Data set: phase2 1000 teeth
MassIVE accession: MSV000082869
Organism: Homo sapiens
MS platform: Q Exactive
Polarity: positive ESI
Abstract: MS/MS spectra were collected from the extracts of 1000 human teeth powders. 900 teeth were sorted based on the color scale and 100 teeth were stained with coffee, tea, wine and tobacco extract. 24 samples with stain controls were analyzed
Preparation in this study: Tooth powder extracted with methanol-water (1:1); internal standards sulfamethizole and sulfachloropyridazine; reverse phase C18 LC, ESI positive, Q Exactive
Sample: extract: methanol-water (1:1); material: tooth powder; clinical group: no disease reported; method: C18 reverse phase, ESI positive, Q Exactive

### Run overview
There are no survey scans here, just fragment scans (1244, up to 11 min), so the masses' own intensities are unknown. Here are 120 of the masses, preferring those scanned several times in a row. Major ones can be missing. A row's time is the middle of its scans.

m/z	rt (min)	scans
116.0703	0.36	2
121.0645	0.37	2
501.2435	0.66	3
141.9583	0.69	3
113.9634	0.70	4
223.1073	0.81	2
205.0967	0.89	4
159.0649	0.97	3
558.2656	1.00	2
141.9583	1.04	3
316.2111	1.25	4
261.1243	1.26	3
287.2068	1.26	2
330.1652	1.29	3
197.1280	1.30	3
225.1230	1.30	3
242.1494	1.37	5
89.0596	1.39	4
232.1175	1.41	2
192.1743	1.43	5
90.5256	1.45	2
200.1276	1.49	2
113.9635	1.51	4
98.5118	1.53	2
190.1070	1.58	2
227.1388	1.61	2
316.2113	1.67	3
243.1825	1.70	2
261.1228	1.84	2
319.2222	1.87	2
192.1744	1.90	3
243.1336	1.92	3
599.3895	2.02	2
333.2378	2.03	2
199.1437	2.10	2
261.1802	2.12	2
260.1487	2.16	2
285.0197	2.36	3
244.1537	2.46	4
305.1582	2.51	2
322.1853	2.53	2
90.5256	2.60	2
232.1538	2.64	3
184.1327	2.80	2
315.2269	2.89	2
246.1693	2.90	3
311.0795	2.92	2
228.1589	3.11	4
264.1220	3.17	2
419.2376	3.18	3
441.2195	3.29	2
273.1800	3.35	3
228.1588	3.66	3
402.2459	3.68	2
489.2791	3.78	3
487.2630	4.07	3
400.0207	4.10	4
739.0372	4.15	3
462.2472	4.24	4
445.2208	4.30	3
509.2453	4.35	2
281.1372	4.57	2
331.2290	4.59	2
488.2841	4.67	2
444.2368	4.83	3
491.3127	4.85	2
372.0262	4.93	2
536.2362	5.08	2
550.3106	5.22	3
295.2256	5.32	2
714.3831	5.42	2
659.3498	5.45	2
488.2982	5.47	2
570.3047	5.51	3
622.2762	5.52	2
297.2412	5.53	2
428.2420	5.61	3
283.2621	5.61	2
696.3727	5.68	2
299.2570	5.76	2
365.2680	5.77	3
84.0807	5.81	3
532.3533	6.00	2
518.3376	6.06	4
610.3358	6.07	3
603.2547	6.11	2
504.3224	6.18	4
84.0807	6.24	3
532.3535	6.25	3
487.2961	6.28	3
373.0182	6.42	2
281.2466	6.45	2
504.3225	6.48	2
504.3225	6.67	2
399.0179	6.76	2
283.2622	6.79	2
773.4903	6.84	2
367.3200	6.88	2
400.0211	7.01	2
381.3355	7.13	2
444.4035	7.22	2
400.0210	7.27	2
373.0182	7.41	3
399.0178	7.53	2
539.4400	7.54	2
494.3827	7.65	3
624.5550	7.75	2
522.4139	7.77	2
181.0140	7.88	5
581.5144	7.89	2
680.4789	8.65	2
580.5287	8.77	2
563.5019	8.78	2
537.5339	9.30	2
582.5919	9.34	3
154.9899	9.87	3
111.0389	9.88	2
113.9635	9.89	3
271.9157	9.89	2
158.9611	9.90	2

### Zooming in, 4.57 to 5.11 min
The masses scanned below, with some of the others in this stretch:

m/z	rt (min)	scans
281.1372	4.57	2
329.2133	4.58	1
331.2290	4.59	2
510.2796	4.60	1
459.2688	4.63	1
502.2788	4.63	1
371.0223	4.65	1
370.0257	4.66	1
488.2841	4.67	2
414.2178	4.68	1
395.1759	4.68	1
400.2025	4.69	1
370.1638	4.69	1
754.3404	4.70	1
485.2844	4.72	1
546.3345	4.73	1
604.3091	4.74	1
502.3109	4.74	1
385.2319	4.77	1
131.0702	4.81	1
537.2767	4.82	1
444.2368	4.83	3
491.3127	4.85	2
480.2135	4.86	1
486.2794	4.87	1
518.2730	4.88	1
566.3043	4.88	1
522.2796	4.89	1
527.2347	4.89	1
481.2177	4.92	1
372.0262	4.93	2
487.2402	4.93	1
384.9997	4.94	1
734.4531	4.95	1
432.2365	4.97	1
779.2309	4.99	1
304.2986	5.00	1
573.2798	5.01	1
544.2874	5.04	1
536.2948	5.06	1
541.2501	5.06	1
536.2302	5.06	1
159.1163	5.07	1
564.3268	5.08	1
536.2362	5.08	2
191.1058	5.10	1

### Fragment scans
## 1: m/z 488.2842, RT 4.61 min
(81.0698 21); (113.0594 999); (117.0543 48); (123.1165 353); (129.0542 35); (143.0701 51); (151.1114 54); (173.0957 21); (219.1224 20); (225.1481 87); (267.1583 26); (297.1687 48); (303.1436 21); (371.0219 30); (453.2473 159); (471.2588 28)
Ion C24H42NO9+, likely [M+NH4]+ of C24H38O9; structure open.
Peaks: 453.2473: C24H37O8+ (H2O + NH3 lost); 297.1687: C16H25O5+; 225.1481: C13H21O3+; 151.1114: C10H15O+; 143.0701: C7H11O3+; 123.1165: C9H15+; 117.0543: C5H9O3+; 113.0594: C6H9O2+

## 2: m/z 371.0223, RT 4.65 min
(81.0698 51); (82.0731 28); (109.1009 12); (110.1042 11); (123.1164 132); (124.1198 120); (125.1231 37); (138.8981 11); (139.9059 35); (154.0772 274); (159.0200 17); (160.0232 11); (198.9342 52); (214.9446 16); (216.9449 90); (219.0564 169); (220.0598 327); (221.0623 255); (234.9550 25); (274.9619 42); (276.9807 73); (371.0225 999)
Reads as inorganic or metal-containing ion. A better scan would help confirm this.

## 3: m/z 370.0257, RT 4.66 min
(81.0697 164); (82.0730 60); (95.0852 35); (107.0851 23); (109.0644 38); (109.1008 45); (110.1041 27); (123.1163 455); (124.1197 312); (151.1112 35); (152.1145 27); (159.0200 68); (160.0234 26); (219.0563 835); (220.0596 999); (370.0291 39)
Small ions: 123.1163 C9H15+, 81.0697 C6H9+.

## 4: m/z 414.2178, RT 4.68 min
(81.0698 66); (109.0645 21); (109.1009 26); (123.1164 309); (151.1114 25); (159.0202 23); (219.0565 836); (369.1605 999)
Losses from the precursor: C2H7N to 369.1605. Small ions: 123.1164 C9H15+, 81.0698 C6H9+. Formula candidates: C25H33ClNO2+, score 0.28.

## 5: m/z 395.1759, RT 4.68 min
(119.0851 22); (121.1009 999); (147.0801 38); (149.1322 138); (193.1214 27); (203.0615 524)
Tentative composition C24H28O3P+. Another ion of the same compound would help confirm this.
Peaks: 149.1322: C11H17+; 121.1009: C9H13+

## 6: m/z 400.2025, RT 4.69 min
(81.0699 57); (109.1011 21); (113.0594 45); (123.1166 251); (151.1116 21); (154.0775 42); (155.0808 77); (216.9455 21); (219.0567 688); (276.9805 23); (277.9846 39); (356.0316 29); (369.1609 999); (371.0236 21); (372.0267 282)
Losses from the precursor: CH5N to 369.1609. Small ions: 123.1166 C9H15+, 81.0699 C6H9+. Formula candidates: C22H27FN3O3+, score 0.36.

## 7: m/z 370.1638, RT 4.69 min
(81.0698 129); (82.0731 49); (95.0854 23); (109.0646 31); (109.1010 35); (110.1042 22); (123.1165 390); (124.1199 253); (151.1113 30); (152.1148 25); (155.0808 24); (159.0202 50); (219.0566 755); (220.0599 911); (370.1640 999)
Tentative composition C21H24NO5+. Another ion of the same compound would help confirm this.
Peaks: 370.1640: precursor; 220.0599: C11H10NO4+; 123.1165: C9H15+; 81.0698: C6H9+

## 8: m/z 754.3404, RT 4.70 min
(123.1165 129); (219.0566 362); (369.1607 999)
Small ions: 123.1165 C9H15+. Formula candidates: C33H57NO16P+, score 0.34.

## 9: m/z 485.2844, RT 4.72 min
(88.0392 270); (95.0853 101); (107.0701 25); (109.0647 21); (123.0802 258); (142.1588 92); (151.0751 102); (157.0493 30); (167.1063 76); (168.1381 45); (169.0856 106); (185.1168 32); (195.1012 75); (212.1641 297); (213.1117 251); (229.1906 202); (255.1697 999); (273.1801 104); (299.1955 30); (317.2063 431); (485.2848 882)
Tentative composition C24H41N2O8+.
Peaks: 485.2848: precursor; 317.2063: C15H29N2O5+; 273.1801: C13H25N2O4+; 255.1697: C13H23N2O3+; 229.1906: C12H25N2O2+; 213.1117: C11H17O4+; 212.1641: C12H22NO2+; 195.1012: C11H15O3+; 169.0856: C9H13O3+; 168.1381: C10H18NO+; 167.1063: C10H15O2+; 151.0751: C9H11O2+; 142.1588: C9H20N+; 123.0802: C8H11O+; 95.0853: C7H11+; 88.0392: C3H6NO2+

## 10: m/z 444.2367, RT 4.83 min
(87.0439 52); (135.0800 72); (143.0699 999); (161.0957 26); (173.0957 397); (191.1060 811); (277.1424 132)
The ion is C25H34NO6+. Likely class: Benzene and substituted derivatives.
Peaks: 277.1424: C16H21O4+; 191.1060: C12H15O2+; 173.0957: C12H13O+; 143.0699: C7H11O3+; 135.0800: C9H11O+; 87.0439: C4H7O2+

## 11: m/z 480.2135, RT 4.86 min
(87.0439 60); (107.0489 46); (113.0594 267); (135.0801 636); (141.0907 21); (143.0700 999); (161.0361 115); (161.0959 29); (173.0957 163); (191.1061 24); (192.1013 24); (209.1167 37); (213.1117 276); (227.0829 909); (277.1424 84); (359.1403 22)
Ion C25H35ClNO6+, likely [M+NH4]+ of C25H31ClO6; structure open. Likely class: Benzene and substituted derivatives.
Peaks: 277.1424: C16H21O4+; 227.0829: C12H16ClO2+; 213.1117: C11H17O4+; 173.0957: C12H13O+; 161.0361: C7H10ClO2+; 143.0700: C7H11O3+; 135.0801: C9H11O+; 113.0594: C6H9O2+; 107.0489: C7H7O+; 87.0439: C4H7O2+
Ranked candidates for C25H31ClO6 [M+NH4]+: C=C(C)C(=O)OCC(O)COc1ccc(C(C)(C)c2ccc(OCC(O)CCl)cc2)cc1 (in silico): 0.19; CC=CC(=O)OCC(O)COc1ccc(C(C)(C)c2ccc(OCC(O)CCl)cc2)cc1 (in silico): 0.04; not listed: 0.77

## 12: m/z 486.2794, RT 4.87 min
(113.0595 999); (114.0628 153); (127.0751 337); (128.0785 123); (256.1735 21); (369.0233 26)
Small ions: 127.0751 C7H11O2+, 113.0595 C6H9O2+.

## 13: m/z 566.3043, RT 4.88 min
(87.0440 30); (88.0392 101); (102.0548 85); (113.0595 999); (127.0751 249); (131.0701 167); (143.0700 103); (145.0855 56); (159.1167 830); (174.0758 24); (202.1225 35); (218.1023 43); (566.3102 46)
Small ions: 159.1167 C12H15+, 145.0855 C7H13O3+, 143.0700 C7H11O3+, 131.0701 C6H11O3+, 127.0751 C7H11O2+, 113.0595 C6H9O2+, 102.0548 C4H8NO2+, 88.0392 C3H6NO2+. Formula candidates: C28H44N3O9+, score 0.13.

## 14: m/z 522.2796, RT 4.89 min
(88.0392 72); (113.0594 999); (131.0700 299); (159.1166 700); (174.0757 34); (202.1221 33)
[M+NH4]+ of C26H36N2O8; best candidate, uncertain: C=C(C)C(=O)OCCOC(=O)NC(C)(C)c1cccc(C(C)(C)NC(=O)OCCOC(=O)C(=C)C)c1. Likely class: Carboxylic acids and derivatives.
Peaks: 159.1166: C12H15+; 131.0700: C6H11O3+; 113.0594: C6H9O2+; 88.0392: C3H6NO2+
Ranked candidates for C26H36N2O8 [M+NH4]+: C=C(C)C(=O)OCCOC(=O)NC(C)(C)c1cccc(C(C)(C)NC(=O)OCCOC(=O)C(=C)C)c1: 0.57; not listed: 0.43

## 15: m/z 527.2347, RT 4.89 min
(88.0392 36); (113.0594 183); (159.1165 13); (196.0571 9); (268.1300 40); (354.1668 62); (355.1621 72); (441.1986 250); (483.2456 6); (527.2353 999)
Appears at about the same time as scan 14, and together they fit one molecule, C26H36N2O8, as [M+NH4]+ there and [M+Na]+ here. [M+Na]+ of C26H36N2O8; best candidate, uncertain: C=C(C)C(=O)OCCOC(=O)NC(C)(C)c1cccc(C(C)(C)NC(=O)OCCOC(=O)C(=C)C)c1. Likely class: Carboxylic acids and derivatives. Another ion of the same compound would help confirm this.
Peaks: 527.2353: precursor; 441.1986: C22H30N2NaO6+ (C4H6O2 lost); 355.1621: C18H24N2NaO4+; 354.1668: C19H25NNaO4+; 268.1300: C15H19NNaO2+; 159.1165: C12H15+; 113.0594: C6H9O2+; 88.0392: C3H6NO2+

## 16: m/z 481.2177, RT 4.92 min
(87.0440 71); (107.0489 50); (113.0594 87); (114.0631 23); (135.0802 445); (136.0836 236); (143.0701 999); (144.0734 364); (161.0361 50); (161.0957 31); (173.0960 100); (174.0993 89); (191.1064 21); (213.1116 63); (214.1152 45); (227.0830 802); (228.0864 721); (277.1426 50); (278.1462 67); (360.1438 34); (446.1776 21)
Small ions: 143.0701 C7H11O3+, 135.0802 C9H11O+, 113.0594 C6H9O2+, 87.0440 C4H7O2+.

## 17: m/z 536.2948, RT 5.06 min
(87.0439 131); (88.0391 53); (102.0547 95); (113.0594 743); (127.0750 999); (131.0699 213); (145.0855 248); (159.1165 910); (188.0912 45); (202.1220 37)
Tentative composition C27H42N3O8+.
Peaks: 188.0912: C8H14NO4+; 159.1165: C12H15+; 145.0855: C7H13O3+; 131.0699: C6H11O3+; 127.0750: C7H11O2+; 113.0594: C6H9O2+; 102.0547: C4H8NO2+; 88.0391: C3H6NO2+; 87.0439: C4H7O2+

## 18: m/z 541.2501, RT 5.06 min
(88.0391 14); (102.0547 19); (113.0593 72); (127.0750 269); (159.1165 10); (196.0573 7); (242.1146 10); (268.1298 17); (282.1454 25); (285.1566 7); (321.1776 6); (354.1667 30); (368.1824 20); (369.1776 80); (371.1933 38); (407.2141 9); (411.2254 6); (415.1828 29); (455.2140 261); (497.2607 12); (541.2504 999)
Small ions: 127.0750 C7H11O2+, 113.0593 C6H9O2+, 102.0547 C4H8NO2+, 88.0391 C3H6NO2+. Formula candidates: C27H38N2NaO8+, score 0.13.

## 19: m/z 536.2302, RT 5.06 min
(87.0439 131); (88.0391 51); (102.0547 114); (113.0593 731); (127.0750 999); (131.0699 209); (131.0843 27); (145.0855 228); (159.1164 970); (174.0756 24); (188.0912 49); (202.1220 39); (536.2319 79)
Formula candidates: C27H38NO8S+, score 0.69; C23H38NO13+, score 0.23. Under C27H38NO8S+: assigned product ions: 188.0912 C8H14NO4+, 159.1164 C12H15+, 145.0855 C7H13O3+, 131.0699 C6H11O3+, 127.0750 C7H11O2+, 113.0593 C6H9O2+, 102.0547 C4H8NO2+, 88.0391 C3H6NO2+, 87.0439 C4H7O2+.

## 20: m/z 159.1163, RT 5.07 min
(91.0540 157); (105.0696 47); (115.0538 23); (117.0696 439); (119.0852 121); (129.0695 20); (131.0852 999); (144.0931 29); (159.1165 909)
The ion is C12H15+.
Peaks: 159.1165: precursor; 131.0852: C10H11+ (C2H4 lost); 119.0852: C9H11+ (C3H4 lost); 117.0696: C9H9+ (C3H6 lost); 105.0696: C8H9+ (C4H6 lost); 91.0540: C7H7+ (C5H8 lost)

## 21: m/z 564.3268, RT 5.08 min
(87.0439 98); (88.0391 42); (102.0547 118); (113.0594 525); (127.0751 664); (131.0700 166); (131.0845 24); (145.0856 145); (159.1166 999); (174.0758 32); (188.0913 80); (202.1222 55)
Formula candidates: C29H46N3O8+, score 0.54; C27H51NO9P+, score 0.30. Top candidate: [M+H]+ of C29H45N3O8. Under C29H46N3O8+: assigned product ions: 202.1222 C13H16NO+, 188.0913 C8H14NO4+, 159.1166 C12H15+, 145.0856 C7H13O3+, 131.0700 C6H11O3+, 127.0751 C7H11O2+, 113.0594 C6H9O2+, 102.0547 C4H8NO2+, 88.0391 C3H6NO2+, 87.0439 C4H7O2+.

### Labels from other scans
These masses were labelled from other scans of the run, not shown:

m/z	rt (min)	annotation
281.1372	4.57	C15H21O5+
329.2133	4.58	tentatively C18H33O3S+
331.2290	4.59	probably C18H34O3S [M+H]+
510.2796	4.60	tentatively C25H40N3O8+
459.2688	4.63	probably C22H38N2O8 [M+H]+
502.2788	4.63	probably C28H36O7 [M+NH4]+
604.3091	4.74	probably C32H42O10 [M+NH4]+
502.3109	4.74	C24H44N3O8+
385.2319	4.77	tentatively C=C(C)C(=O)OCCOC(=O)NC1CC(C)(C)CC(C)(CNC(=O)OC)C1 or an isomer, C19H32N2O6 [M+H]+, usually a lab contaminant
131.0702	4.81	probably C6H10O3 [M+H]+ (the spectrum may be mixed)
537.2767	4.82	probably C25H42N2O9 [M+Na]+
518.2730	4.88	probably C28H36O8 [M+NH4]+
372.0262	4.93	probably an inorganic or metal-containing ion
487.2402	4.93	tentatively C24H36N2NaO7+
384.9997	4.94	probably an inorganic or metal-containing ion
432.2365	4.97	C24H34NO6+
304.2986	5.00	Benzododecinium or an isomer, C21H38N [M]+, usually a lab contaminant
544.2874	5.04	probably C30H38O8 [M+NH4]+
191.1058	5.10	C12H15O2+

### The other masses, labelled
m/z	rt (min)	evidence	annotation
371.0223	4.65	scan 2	probably an inorganic or metal-containing ion
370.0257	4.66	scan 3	unknown
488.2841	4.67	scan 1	probably C24H38O9 [M+NH4]+
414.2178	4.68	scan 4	unknown
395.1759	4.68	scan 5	tentatively C24H28O3P+
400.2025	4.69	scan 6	unknown
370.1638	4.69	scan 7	tentatively C21H24NO5+
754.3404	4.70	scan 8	unknown
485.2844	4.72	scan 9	tentatively C24H41N2O8+
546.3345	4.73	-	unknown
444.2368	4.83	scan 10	C25H34NO6+
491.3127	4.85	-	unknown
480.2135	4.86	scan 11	probably C25H31ClO6 [M+NH4]+
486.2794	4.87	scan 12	unknown
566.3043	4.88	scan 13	unknown
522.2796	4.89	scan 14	tentatively C=C(C)C(=O)OCCOC(=O)NC(C)(C)c1cccc(C(C)(C)NC(=O)OCCOC(=O)C(=C)C)c1, C26H36N2O8 [M+NH4]+
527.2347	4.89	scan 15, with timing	probably [M+Na]+ of the molecule that gives 522.2796 (C26H36N2O8)
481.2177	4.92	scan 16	unknown
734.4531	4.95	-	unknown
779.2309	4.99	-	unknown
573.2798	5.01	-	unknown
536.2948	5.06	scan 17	tentatively C27H42N3O8+
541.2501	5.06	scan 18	unknown
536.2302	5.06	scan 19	unknown
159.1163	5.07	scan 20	C12H15+
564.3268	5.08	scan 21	unknown
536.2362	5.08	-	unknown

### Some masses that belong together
- At 4.89 min, 2 masses probably come from one molecule, tentatively C=C(C)C(=O)OCCOC(=O)NC(C)(C)c1cccc(C(C)(C)NC(=O)OCCOC(=O)C(=C)C)c1 (C26H36N2O8): 522.2796 [M+NH4]+ and 527.2347 [M+Na]+.